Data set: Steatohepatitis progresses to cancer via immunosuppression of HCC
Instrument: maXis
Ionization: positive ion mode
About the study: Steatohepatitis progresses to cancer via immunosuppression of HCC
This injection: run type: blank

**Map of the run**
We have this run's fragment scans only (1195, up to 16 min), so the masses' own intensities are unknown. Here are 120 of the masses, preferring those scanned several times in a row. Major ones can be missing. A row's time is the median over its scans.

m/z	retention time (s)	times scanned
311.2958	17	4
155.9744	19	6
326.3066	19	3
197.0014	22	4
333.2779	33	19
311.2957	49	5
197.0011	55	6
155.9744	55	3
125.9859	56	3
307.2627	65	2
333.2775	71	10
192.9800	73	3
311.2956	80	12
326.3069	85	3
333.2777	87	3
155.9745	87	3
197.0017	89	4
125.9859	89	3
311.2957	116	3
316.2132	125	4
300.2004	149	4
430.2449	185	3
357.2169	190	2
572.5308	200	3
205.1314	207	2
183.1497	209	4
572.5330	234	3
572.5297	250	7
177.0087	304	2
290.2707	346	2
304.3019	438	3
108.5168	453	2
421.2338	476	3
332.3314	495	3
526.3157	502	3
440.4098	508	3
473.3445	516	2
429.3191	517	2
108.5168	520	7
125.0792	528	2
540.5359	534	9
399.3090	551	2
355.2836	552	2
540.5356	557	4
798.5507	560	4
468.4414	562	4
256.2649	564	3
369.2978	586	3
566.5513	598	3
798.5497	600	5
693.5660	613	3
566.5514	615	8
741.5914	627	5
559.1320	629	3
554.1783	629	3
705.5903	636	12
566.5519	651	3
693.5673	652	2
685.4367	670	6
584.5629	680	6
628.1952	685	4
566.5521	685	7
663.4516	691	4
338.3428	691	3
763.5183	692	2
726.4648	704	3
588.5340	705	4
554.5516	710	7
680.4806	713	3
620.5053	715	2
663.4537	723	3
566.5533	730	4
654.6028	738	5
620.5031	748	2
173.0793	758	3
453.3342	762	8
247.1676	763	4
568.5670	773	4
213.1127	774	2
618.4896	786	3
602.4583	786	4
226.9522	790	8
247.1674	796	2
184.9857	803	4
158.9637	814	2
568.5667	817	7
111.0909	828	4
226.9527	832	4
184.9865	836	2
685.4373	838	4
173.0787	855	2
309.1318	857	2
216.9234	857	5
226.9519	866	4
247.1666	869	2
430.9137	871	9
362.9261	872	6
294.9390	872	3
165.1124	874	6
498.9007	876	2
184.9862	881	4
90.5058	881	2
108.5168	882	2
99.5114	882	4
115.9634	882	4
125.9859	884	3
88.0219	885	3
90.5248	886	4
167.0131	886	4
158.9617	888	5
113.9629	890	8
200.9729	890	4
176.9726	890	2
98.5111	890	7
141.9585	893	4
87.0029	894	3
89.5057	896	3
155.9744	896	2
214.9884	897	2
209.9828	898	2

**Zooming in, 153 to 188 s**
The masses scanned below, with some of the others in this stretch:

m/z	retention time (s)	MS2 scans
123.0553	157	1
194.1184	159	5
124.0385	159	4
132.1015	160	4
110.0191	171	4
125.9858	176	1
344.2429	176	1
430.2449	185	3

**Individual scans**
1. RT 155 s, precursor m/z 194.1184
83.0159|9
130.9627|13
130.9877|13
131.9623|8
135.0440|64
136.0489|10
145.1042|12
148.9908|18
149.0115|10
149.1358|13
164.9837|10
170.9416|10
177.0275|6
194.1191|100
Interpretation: Mass differences fit C3H9N to 135.0440. Tentative composition C11H16NO2+. A better scan would help confirm this.

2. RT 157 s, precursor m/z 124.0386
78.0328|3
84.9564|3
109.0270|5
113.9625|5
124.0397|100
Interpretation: Mass differences fit CH2O2 to 78.0328. C6H6NO2+; most likely C6H5NO2 as [M+H]+. No structure assigned.

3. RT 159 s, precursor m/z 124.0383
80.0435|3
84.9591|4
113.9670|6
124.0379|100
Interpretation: Tentative composition C6H6NO2+. A better scan would help confirm this.

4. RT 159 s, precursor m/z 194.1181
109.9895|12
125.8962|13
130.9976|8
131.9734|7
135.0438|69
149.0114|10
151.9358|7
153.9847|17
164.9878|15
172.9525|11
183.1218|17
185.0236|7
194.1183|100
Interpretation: Mass differences fit C3H9N to 135.0438. Tentative composition C11H16NO2+. A better scan would help confirm this.

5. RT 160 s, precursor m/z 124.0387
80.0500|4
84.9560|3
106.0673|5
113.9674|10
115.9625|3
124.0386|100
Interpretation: Mass differences fit CO2 to 80.0500. Ion formula C6H6NO2+; adduct and structure open. A better scan would help confirm this.

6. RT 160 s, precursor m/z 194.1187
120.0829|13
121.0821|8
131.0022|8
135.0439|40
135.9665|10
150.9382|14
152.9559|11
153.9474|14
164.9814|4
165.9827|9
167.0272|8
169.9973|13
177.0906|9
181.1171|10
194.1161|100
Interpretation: Mass differences fit NH3 to 177.0906, C3H9N to 135.0439. Ion formula C11H16NO2+; adduct and structure open. A better scan would help confirm this.

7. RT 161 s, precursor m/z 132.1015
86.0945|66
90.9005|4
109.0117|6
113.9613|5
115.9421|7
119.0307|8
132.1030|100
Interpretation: Ion formula C6H14NO2+; adduct and structure open. A better scan would help confirm this.

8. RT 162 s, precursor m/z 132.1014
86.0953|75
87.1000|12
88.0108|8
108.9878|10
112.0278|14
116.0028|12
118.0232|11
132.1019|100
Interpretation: Mass differences fit CH2O2 to 86.0953. C6H14NO2+; most likely C6H13NO2 as [M+H]+. No structure assigned. A better scan would help confirm this.
Structure candidates for C6H13NO2 [M+H]+, most likely first:
- 2-(propylamino)propanoic acid, CCCNC(C)C(=O)O, p=9%
- Leucine, CC(C)CC(N)C(=O)O, p=8%
- something else, p=83%

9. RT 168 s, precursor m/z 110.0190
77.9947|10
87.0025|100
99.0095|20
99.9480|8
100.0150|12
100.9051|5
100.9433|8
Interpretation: Likely inorganic or metal-containing ion. A better scan would help confirm this.

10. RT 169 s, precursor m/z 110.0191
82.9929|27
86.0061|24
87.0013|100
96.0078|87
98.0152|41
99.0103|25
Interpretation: Likely inorganic or metal-containing ion.

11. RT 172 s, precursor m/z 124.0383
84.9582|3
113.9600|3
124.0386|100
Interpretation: Tentative composition C6H6NO2+. A better scan would help confirm this.

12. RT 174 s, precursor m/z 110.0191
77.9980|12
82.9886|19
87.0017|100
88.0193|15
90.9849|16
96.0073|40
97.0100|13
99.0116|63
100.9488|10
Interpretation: Likely inorganic or metal-containing ion.

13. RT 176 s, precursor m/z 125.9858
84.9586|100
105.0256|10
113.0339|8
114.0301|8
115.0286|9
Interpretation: Likely inorganic or metal-containing ion. A better scan would help confirm this.

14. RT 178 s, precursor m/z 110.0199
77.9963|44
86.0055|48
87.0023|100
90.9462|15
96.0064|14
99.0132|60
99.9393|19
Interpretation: Likely inorganic or metal-containing ion.

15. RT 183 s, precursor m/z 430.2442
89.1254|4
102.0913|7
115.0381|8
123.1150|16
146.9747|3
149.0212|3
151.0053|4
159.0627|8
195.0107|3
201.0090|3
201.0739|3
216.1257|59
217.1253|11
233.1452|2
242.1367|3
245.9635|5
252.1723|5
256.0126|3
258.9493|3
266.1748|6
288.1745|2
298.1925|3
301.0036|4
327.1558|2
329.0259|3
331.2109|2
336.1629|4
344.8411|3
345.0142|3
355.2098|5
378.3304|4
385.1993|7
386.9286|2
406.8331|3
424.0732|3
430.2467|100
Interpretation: Ion formula C21H36NO8+; adduct and structure open. A better scan would help confirm this.

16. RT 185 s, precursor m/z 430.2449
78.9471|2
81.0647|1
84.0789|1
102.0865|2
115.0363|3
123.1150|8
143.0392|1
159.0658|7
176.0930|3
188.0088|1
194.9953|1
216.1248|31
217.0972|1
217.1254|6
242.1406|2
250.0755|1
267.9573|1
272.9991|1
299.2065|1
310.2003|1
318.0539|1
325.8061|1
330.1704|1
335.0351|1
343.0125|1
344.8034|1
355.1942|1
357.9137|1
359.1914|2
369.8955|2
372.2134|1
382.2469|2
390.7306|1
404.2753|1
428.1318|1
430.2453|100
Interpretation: [M+H]+ of C21H35NO8; best candidate, uncertain: COC(=O)CCC(=O)OCCN1C(C)(C)CC(OC(=O)CCC(=O)OC)CC1(C)C. A better scan would help confirm this.
Structure candidates for C21H35NO8 [M+H]+, most likely first:
- COC(=O)CCC(=O)OCCN1C(C)(C)CC(OC(=O)CCC(=O)OC)CC1(C)C, p=60%
- something else, p=40%

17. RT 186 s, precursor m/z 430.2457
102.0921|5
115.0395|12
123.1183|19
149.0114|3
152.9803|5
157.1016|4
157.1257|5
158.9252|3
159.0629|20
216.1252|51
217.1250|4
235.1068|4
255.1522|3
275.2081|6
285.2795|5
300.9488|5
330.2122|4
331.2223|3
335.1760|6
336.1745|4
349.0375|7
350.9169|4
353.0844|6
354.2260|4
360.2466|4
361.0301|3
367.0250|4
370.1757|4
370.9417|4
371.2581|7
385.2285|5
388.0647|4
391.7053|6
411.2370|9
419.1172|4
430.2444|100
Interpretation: Tentative composition C21H36NO8+. A better scan would help confirm this.

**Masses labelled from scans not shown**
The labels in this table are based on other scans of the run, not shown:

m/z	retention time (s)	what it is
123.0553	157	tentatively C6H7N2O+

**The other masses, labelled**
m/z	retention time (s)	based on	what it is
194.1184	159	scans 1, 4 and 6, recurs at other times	tentatively C11H16NO2+ (perhaps background, or a peak's tail)
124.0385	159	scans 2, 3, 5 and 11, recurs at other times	probably C6H5NO2 [M+H]+ (perhaps background, or a peak's tail)
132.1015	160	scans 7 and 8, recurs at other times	probably C6H13NO2 [M+H]+ (perhaps background, or a peak's tail)
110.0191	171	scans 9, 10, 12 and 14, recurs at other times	probably an inorganic or metal-containing ion (perhaps background, or a peak's tail)
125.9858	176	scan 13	probably an inorganic or metal-containing ion
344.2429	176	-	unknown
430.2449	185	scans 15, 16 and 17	tentatively COC(=O)CCC(=O)OCCN1C(C)(C)CC(OC(=O)CCC(=O)OC)CC1(C)C, C21H35NO8 [M+H]+, usually a lab contaminant